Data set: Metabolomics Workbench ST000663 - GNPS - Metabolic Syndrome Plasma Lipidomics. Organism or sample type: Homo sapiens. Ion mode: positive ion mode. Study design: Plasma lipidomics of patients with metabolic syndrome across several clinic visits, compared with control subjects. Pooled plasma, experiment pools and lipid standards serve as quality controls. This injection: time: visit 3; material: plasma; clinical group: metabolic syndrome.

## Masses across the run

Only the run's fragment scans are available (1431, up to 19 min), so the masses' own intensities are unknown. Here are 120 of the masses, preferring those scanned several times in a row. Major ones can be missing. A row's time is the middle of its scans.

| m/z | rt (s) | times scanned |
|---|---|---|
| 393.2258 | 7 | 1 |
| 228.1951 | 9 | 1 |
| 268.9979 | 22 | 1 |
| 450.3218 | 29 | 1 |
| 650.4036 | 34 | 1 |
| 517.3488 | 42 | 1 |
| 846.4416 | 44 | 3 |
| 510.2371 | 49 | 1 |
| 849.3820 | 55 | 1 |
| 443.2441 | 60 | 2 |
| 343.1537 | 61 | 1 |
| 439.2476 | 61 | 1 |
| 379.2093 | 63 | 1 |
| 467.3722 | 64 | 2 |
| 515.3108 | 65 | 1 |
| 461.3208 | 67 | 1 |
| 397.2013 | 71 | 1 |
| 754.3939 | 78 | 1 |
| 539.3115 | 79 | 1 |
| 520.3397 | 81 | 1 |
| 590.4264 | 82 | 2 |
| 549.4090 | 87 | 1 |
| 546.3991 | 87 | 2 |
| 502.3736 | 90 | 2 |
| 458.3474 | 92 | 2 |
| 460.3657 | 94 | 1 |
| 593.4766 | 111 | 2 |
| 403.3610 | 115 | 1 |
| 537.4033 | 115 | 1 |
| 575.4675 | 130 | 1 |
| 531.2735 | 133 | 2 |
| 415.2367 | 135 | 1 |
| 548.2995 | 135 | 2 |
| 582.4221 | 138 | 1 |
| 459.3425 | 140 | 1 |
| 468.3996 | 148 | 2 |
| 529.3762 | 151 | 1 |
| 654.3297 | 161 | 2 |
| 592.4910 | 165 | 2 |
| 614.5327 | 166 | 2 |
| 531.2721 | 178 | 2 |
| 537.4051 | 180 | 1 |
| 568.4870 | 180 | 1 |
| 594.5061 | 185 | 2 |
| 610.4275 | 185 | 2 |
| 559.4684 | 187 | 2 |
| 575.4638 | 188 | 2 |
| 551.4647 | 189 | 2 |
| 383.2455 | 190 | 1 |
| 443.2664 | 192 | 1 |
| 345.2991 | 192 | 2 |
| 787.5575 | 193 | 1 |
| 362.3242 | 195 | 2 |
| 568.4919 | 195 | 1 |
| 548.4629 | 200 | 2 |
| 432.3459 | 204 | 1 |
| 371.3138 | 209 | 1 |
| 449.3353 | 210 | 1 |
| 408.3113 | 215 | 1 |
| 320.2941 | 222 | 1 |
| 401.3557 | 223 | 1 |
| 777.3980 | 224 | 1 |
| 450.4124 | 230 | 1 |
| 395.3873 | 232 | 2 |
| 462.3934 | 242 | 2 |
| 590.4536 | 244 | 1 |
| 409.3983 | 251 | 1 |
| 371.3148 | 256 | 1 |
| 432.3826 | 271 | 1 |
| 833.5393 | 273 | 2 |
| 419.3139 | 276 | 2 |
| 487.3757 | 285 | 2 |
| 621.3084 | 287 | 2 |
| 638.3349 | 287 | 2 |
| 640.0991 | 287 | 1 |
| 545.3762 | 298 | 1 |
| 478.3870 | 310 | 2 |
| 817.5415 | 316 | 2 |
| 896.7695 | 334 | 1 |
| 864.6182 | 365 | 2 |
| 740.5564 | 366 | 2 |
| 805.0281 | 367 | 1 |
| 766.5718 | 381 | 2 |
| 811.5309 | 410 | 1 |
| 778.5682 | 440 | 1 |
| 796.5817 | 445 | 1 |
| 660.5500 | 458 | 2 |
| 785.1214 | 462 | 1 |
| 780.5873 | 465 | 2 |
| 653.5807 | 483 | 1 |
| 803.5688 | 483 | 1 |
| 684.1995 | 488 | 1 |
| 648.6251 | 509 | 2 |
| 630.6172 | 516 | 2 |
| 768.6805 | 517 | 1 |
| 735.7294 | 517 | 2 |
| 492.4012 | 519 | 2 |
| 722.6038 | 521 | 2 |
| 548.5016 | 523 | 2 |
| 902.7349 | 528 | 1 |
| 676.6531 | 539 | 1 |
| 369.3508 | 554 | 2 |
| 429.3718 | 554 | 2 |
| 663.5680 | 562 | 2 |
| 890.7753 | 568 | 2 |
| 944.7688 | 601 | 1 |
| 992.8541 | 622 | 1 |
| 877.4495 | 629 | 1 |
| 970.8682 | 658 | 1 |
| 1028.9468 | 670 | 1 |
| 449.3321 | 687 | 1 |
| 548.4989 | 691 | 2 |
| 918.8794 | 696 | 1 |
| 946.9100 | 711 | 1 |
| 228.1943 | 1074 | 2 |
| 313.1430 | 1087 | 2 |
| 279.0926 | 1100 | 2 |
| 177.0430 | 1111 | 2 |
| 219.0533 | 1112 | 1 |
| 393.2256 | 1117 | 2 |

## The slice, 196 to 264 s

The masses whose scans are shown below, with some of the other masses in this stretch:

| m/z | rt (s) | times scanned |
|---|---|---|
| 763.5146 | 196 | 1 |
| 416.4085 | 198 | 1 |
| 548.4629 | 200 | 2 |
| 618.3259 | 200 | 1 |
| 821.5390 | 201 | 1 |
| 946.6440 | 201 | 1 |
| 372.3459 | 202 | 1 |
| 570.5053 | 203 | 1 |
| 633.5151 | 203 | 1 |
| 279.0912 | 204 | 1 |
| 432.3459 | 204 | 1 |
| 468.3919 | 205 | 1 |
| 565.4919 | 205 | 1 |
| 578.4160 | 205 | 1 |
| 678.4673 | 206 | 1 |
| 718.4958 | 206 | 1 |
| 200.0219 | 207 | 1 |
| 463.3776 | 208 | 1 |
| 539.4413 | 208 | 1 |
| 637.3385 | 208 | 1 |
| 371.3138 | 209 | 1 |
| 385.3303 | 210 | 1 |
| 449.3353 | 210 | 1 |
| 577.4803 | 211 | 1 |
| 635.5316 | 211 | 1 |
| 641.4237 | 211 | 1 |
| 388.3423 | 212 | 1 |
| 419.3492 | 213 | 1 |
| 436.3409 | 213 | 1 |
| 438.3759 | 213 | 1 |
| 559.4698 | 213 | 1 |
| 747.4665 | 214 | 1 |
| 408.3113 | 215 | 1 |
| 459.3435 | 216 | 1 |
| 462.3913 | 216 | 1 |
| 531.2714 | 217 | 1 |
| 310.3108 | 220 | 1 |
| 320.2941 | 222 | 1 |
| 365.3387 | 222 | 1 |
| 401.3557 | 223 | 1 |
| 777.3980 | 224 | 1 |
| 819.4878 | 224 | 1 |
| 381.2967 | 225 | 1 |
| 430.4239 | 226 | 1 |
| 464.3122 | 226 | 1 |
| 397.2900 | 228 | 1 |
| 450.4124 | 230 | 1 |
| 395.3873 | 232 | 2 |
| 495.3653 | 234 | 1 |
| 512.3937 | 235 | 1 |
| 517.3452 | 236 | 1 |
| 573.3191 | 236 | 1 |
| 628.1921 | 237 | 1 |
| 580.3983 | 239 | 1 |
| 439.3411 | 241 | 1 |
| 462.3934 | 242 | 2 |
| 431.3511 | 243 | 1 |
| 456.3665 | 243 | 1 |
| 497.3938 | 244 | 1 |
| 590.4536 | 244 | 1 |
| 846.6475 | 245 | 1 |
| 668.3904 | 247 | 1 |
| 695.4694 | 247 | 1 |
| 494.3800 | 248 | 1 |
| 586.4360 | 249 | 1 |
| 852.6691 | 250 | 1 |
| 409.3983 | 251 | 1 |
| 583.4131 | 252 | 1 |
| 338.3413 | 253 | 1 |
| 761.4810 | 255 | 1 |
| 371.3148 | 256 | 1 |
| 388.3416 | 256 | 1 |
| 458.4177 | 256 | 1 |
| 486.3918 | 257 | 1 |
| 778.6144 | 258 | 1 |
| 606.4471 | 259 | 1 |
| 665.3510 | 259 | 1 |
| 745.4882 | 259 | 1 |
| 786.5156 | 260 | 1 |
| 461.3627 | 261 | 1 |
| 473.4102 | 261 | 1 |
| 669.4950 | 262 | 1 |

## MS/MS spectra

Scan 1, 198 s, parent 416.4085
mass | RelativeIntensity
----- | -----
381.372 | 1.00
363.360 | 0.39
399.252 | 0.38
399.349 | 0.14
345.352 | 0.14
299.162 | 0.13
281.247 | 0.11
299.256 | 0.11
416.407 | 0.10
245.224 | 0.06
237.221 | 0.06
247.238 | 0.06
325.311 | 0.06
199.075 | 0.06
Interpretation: Likely formula C25H50O3 ([M+NH4]+, ion C25H54NO3+). Likely class: Fatty Acyls. A better scan would help confirm this.
Peak formulas, by exact mass:
- 345.352: C25H45+
- 363.360: C25H47O+
- 381.372: C25H49O2+
- 416.407: precursor
Ranked candidates for C25H50O3 [M+NH4]+:
- 13-hydroxypentacosanoic acid, CCCCCCCCCCCCC(O)CCCCCCCCCCCC(=O)O (in silico): 7%
- 25-hydroxypentacosanoic acid, O=C(O)CCCCCCCCCCCCCCCCCCCCCCCCO: 7%
- 24-hydroxypentacosanoic acid, CC(O)CCCCCCCCCCCCCCCCCCCCCCC(=O)O: 3%
- 15-Hydroxy-pentacosanoic acid, CCCCCCCCCCC(O)CCCCCCCCCCCCCC(=O)O: 3%
- not listed: 80%

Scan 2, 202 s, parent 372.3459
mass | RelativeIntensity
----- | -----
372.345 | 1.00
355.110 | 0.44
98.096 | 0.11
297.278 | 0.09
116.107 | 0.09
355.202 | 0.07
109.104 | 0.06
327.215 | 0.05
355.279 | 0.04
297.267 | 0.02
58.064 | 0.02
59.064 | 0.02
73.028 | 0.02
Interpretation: Likely formula C22H45NO3 ([M+H]+, ion C22H46NO3+).

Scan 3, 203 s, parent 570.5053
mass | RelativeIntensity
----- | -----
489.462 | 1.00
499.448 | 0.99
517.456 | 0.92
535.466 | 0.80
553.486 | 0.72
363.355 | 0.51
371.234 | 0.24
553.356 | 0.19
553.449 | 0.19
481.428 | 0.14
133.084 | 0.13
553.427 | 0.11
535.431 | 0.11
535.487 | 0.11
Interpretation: The ion is C34H68NO5+. A better scan would help confirm this.

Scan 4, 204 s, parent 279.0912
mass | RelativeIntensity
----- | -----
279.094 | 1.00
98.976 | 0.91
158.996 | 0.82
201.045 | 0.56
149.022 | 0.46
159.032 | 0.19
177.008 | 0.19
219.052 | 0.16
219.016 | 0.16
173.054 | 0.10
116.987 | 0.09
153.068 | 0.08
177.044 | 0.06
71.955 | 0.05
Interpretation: The ion is C18H16OP+. Much of the strong signal is not assigned to this ion.

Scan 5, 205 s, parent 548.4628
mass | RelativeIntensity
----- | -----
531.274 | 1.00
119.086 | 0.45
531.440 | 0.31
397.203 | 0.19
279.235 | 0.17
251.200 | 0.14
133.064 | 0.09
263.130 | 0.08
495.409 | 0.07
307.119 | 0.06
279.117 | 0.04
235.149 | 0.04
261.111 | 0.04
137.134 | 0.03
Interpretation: Neutral losses: NH3 to 531.440. Small ions: 119.086 C9H11+. No confident formula. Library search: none.

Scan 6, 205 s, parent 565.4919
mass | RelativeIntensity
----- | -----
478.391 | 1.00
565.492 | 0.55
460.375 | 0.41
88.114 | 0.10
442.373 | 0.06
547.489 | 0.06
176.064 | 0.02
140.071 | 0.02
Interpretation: Ranked ion formulas (unconfirmed): C34H65N2O4+ 0.11. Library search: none.

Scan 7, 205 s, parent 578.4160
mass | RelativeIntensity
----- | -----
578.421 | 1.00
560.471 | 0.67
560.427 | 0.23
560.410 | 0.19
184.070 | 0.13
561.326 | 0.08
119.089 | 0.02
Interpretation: The ion is C30H61NO7P+. A better scan would help confirm this.

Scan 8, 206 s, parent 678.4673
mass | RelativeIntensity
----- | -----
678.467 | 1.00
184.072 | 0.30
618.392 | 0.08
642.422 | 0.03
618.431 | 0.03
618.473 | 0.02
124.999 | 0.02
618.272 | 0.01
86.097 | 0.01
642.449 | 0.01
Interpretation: Best ion formula, uncertain: C35H69NO9P+. Likely class: Glycerophospholipids.
Peak formulas, by exact mass:
- 124.999: C2H6O4P+
- 184.072: C5H15NO4P+
- 642.422: C35H63O8P+•
- 678.467: precursor

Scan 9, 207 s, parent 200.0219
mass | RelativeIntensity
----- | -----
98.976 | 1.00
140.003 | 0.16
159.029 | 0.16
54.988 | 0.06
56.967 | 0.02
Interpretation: Probably not a sample metabolite as such: calcium adduct ion, CaC6H10NO4+.

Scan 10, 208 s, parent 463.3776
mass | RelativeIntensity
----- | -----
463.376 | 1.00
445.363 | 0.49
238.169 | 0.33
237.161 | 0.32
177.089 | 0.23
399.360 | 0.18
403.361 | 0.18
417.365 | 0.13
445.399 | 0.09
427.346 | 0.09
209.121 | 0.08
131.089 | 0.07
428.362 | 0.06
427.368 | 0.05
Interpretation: Best ion formula, uncertain: C29H51O4+. A better scan would help confirm this.

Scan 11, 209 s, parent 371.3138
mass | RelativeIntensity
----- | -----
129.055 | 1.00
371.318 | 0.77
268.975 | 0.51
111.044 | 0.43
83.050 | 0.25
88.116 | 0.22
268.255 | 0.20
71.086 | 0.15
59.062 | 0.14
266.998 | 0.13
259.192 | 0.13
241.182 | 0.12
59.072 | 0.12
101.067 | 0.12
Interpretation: Small ions: 129.055 C6H9O3+, 111.044 C6H7O2+, 71.086 C5H11+. No confident formula. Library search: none.

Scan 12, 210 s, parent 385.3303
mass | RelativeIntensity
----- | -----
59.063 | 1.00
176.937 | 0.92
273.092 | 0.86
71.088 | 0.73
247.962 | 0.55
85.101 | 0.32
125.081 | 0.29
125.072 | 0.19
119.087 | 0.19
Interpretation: Small ions: 125.081 C5H9N4+, 125.072 C6H9N2O+, 85.101 C6H13+. No confident formula. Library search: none.

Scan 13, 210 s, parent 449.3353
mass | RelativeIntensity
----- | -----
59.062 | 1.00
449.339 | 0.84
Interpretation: The ion is C26H45N2O4+. This ion alone may not settle the call. Much of the strong signal is not assigned to this ion.

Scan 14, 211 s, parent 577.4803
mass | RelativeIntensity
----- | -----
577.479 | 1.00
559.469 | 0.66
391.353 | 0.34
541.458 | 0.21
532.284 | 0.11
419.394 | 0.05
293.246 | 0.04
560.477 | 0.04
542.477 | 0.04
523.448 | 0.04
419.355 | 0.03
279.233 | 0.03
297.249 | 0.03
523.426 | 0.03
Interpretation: The ion is C36H65O5+. A better scan would help confirm this.
Peak formulas, by exact mass:
- 279.233: C18H31O2+
- 293.246: C19H33O2+
- 523.448: C36H59O2+
- 541.458: C36H61O3+
- 559.469: C36H63O4+
- 577.479: precursor

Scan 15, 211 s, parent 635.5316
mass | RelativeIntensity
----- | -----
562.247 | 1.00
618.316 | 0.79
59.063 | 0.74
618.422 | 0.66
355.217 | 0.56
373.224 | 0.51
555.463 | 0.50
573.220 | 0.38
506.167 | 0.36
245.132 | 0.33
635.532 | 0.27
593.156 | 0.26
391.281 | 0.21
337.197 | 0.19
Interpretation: Best ion formula, uncertain: C38H71N2O5+. This ion alone may not settle the call.

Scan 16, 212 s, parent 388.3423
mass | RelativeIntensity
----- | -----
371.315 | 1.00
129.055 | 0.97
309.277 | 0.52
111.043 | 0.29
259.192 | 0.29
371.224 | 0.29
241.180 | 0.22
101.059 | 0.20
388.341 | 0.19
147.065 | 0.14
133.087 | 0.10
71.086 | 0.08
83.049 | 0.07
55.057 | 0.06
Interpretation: Likely Di(2-ethylhexyl) adipate, CCCCC(CC)COC(=O)CCCCC(=O)OCC(CC)CCCC or a close isomer (C22H42O4, [M+NH4]+).
Peak formulas, by exact mass:
- 71.086: C5H11+
- 83.049: C5H7O+
- 101.059: C5H9O2+
- 111.043: C6H7O2+
- 129.055: C6H9O3+
- 147.065: C6H11O4+
- 259.192: C14H27O4+
- 309.277: C20H37O2+
- 371.315: C22H43O4+
- 388.341: precursor
Ranked candidates for C22H42O4 [M+NH4]+:
- Di(2-ethylhexyl) adipate, CCCCC(CC)COC(=O)CCCCC(=O)OCC(CC)CCCC: 41%
- Dioctyl adipate, CCCCCCCCOC(=O)CCCCC(=O)OCCCCCCCC: 7%
- not listed: 52%

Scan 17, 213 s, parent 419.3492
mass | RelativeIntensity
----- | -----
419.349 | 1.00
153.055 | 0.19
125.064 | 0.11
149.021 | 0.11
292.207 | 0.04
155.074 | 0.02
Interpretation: Best ion formula, uncertain: C27H47O3+.

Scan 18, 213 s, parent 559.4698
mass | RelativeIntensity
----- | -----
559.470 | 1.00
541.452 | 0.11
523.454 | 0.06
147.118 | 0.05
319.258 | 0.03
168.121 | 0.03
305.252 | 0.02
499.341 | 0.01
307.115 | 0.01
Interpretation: Best ion formula, uncertain: C36H63O4+. A better scan would help confirm this.

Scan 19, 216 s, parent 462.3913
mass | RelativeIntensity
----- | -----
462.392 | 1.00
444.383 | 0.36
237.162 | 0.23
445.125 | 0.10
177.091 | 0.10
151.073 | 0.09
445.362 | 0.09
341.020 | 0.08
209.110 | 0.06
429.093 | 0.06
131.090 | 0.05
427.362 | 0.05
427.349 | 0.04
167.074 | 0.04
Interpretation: Best ion formula, uncertain: C29H52NO3+. A better scan would help confirm this.

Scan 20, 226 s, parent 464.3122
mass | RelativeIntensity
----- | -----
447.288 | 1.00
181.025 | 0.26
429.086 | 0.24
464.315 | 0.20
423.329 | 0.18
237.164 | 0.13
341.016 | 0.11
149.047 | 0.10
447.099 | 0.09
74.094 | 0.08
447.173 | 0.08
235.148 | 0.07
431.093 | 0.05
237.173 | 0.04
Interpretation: Neutral losses: NH3 to 447.288. Ranked ion formulas (unconfirmed): C23H47NO6P+ 0.49. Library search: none.

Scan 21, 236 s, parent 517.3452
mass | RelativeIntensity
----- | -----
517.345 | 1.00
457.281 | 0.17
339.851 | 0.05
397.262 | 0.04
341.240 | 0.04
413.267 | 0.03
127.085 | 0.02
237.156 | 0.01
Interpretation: Best ion formula, uncertain: C29H50NaO6+. This ion alone may not settle the call.

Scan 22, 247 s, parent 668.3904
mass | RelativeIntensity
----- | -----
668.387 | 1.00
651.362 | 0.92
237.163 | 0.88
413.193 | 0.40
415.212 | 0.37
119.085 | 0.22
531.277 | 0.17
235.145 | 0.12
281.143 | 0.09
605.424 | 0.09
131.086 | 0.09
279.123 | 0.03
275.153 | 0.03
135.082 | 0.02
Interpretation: Small ions: 131.086 C10H11+, 119.085 C9H11+. No confident formula. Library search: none.

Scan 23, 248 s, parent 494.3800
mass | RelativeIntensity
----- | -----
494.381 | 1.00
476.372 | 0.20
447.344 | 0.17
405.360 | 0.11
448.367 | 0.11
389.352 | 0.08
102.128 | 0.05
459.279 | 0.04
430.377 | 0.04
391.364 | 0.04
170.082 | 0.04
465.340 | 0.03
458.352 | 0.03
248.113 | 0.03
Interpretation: Best ion formula, uncertain: C29H52NO5+. A better scan would help confirm this.
Peak formulas, by exact mass:
- 102.128: C6H16N+
- 170.082: C8H12NO3+
- 405.360: C26H47NO2+•
- 447.344: C28H47O4+
- 476.372: C29H50NO4+
- 494.381: precursor

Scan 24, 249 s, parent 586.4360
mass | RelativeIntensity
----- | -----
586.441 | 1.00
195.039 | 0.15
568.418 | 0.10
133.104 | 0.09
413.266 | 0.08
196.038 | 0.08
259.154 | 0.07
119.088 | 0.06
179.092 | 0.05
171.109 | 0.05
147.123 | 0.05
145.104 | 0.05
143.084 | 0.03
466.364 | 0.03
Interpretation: Small ions: 147.123 C5H15N4O+. No confident formula. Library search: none.

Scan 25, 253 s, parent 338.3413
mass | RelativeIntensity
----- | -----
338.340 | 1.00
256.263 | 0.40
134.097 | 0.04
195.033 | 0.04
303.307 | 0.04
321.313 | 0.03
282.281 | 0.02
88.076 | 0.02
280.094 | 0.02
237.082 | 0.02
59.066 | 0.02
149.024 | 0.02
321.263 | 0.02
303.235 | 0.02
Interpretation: Best ion formula, uncertain: C22H44NO+.
Peak formulas, by exact mass:
- 88.076: C4H10NO+
- 256.263: C16H34NO+
- 321.313: C22H41O+
- 338.340: precursor

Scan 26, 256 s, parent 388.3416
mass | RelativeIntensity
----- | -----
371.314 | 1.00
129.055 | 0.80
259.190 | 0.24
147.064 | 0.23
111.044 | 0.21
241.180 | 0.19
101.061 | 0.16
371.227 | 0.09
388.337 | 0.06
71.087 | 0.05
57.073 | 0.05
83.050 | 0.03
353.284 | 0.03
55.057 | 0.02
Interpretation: Likely Di(2-ethylhexyl) adipate, CCCCC(CC)COC(=O)CCCCC(=O)OCC(CC)CCCC or a close isomer (C22H42O4, [M+NH4]+). Likely class: Fatty Acyls.
Peak formulas, by exact mass:
- 111.044: C6H7O2+
- 129.055: C6H9O3+
- 147.064: C6H11O4+
- 259.190: C14H27O4+
- 371.314: C22H43O4+
- 388.337: precursor
Ranked candidates for C22H42O4 [M+NH4]+:
- Di(2-ethylhexyl) adipate, CCCCC(CC)COC(=O)CCCCC(=O)OCC(CC)CCCC: 45%
- Dioctyl adipate, CCCCCCCCOC(=O)CCCCC(=O)OCCCCCCCC: 7%
- not listed: 48%

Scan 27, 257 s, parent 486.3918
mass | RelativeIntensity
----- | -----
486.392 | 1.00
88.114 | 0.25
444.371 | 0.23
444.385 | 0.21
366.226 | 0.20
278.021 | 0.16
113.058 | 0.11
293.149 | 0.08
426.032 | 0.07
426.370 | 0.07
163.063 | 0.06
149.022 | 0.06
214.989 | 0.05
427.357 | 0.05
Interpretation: Best ion formula, uncertain: C31H52NO3+. A better scan would help confirm this.

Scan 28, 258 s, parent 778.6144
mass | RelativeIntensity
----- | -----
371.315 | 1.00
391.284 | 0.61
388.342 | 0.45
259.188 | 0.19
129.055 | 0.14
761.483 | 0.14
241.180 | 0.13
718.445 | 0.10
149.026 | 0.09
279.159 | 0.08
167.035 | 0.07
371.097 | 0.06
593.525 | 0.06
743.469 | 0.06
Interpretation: Best ion formula, uncertain: C46H84NO8+. This ion alone may not settle the call.
Peak formulas, by exact mass:
- 129.055: C6H9O3+
- 241.180: C14H25O3+
- 259.188: C14H27O4+
- 279.159: C16H23O4+
- 371.315: C22H43O4+
- 388.342: C22H46NO4+
- 391.284: C24H39O4+

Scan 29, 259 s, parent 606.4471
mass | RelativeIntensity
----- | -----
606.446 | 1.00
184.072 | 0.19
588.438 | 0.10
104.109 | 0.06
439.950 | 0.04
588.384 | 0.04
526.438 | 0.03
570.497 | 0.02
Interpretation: Likely formula C32H64NO7P ([M+H]+, ion C32H65NO7P+). Likely class: Glycerophospholipids.
Peak formulas, by exact mass:
- 184.072: C5H15NO4P+
- 526.438: C31H61NO3P+
- 588.438: C32H63NO6P+
- 606.446: precursor

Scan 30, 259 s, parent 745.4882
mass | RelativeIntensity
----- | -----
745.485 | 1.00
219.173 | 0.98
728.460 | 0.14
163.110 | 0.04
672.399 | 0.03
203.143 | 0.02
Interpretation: Tentatively CC(C)(C)c1cc(Cn2c(=O)n(Cc3cc(C(C)(C)C)c(O)c(C(C)(C)C)c3)c(=O)n(Cc3cc(C(C)(C)C)c(O)c(C(C)(C)C)c3)c2=O)ccc1O (C44H61N3O6, [M+NH4]+).
Peak formulas, by exact mass:
- 219.173: C15H23O+
- 728.460: C44H62N3O6+
- 745.485: precursor
Ranked candidates for C44H61N3O6 [M+NH4]+:
- CC(C)(C)c1cc(Cn2c(=O)n(Cc3cc(C(C)(C)C)c(O)c(C(C)(C)C)c3)c(=O)n(Cc3cc(C(C)(C)C)c(O)c(C(C)(C)C)c3)c2=O)ccc1O: 67%
- not listed: 33%

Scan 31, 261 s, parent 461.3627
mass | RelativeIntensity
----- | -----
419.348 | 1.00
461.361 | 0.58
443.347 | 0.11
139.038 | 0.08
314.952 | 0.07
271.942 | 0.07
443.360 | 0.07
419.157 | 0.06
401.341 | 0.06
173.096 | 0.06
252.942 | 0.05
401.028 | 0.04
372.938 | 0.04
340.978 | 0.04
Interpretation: Best ion formula, uncertain: C29H49O4+. A better scan would help confirm this.

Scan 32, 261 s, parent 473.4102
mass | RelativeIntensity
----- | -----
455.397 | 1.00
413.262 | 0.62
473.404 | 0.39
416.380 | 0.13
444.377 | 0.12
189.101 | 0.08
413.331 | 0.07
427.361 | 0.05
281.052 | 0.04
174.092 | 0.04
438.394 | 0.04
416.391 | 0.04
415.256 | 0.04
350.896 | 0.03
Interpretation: Best ion formula, uncertain: C30H53N2O2+. A better scan would help confirm this.
Peak formulas, by exact mass:
- 189.101: C11H13N2O+
- 455.397: C30H51N2O+
- 473.404: precursor

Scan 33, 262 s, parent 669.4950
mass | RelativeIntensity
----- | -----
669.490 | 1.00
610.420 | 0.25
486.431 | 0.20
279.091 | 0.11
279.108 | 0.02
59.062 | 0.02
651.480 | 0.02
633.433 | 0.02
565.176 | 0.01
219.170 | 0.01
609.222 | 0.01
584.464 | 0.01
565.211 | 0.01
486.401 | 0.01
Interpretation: Likely formula C35H71N2O6P ([M+Na]+, ion C35H71N2NaO6P+). Likely class: Sphingolipids.
Peak formulas, by exact mass:
- 486.431: C32H56NO2+
- 610.420: C32H62NNaO6P+
- 651.480: C35H69N2NaO5P+
- 669.490: precursor

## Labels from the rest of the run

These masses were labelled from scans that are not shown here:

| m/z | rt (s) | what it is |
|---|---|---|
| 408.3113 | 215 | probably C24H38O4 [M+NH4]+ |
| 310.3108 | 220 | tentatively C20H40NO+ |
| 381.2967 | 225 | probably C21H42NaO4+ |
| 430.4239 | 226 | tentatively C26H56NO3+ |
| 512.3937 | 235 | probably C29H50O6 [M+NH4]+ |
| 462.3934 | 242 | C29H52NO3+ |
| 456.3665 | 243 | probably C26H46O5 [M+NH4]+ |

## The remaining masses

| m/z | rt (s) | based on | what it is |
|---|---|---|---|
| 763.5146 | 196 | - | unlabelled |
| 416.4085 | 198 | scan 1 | probably C25H50O3 [M+NH4]+ |
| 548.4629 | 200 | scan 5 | unlabelled |
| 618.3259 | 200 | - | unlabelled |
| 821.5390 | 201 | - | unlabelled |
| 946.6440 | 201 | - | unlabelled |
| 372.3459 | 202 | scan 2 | probably C22H45NO3 [M+H]+ |
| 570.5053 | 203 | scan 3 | probably C34H68NO5+ |
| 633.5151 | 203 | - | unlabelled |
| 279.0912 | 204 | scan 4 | probably C18H16OP+ (the spectrum may be mixed) |
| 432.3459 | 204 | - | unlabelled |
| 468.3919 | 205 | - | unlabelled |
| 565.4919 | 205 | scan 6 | unlabelled |
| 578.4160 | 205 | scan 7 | probably C30H61NO7P+ |
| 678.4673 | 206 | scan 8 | tentatively C35H69NO9P+ |
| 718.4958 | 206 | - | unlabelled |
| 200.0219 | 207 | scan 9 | probably a calcium adduct ion |
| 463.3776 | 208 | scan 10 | tentatively C29H51O4+ |
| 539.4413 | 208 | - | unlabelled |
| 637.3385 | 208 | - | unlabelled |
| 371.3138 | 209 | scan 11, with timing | probably [M+H]+ of the molecule that gives 388.3423 (likely Di(2-ethylhexyl) adipate or an isomer), usually a lab contaminant |
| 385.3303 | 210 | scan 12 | unlabelled |
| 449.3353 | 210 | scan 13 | probably C26H45N2O4+ (the spectrum may be mixed) |
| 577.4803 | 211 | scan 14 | probably C36H65O5+ |
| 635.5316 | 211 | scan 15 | tentatively C38H71N2O5+ |
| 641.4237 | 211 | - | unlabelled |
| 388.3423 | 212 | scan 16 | likely Di(2-ethylhexyl) adipate or an isomer, C22H42O4 [M+NH4]+, usually a lab contaminant |
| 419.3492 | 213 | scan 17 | tentatively C27H47O3+ |
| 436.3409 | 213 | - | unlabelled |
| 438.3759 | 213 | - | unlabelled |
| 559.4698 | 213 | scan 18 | tentatively C36H63O4+ |
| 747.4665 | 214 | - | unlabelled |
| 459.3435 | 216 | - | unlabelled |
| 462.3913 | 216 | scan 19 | tentatively C29H52NO3+ |
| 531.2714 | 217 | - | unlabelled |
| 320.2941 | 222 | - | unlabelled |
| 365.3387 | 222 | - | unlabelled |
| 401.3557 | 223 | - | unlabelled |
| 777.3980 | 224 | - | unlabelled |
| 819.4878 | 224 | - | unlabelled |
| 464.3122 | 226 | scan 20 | unlabelled |
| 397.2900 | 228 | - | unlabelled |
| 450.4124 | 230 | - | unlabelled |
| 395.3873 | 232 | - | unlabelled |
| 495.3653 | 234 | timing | probably [M+H]+ of the molecule that gives 512.3937 (C29H50O6) |
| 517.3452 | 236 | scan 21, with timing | probably [M+Na]+ of the molecule that gives 512.3937 (C29H50O6) |
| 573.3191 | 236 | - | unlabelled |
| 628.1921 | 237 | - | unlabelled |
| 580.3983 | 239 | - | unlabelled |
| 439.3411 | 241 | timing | probably [M+H]+ of the molecule that gives 456.3665 (C26H46O5) |
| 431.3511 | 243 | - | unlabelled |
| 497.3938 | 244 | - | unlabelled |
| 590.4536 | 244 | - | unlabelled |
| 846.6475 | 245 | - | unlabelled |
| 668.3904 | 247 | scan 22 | unlabelled |
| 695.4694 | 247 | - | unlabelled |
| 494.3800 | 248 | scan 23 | tentatively C29H52NO5+ |
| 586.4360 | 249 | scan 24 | unlabelled |
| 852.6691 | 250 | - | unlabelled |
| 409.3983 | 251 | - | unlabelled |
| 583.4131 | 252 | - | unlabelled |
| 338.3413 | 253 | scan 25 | tentatively C22H44NO+ |
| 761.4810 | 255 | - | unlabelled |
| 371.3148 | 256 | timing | probably [M+H]+ of the molecule that gives 388.3416 (likely Di(2-ethylhexyl) adipate or an isomer), usually a lab contaminant |
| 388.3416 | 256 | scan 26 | likely Di(2-ethylhexyl) adipate or an isomer, C22H42O4 [M+NH4]+, usually a lab contaminant |
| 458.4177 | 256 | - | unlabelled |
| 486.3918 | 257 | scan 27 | tentatively C31H52NO3+ |
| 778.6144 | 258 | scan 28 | tentatively C46H84NO8+ |
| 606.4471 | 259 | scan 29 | probably C32H64NO7P [M+H]+ |
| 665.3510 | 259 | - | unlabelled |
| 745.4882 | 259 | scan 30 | tentatively CC(C)(C)c1cc(Cn2c(=O)n(Cc3cc(C(C)(C)C)c(O)c(C(C)(C)C)c3)c(=O)n(Cc3cc(C(C)(C)C)c(O)c(C(C)(C)C)c3)c2=O)ccc1O, C44H61N3O6 [M+NH4]+, usually a lab contaminant |
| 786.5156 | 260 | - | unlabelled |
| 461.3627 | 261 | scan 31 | tentatively C29H49O4+ |
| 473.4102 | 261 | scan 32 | tentatively C30H53N2O2+ |
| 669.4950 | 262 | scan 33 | probably C35H71N2O6P [M+Na]+ |

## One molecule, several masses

- At 212 s, 2 masses probably come from one molecule, likely Di(2-ethylhexyl) adipate or an isomer (C22H42O4), usually a lab contaminant: 388.3423 [M+NH4]+ and 371.3138 [M+H]+.
- At 235 s, 3 masses probably come from one molecule, C29H50O6: 512.3937 [M+NH4]+, 495.3653 [M+H]+ and 517.3452 [M+Na]+.
- At 243 s, 2 masses probably come from one molecule, C26H46O5: 456.3665 [M+NH4]+ and 439.3411 [M+H]+.
- At 256 s, 2 masses probably come from one molecule, likely Di(2-ethylhexyl) adipate or an isomer (C22H42O4), usually a lab contaminant: 388.3416 [M+NH4]+ and 371.3148 [M+H]+.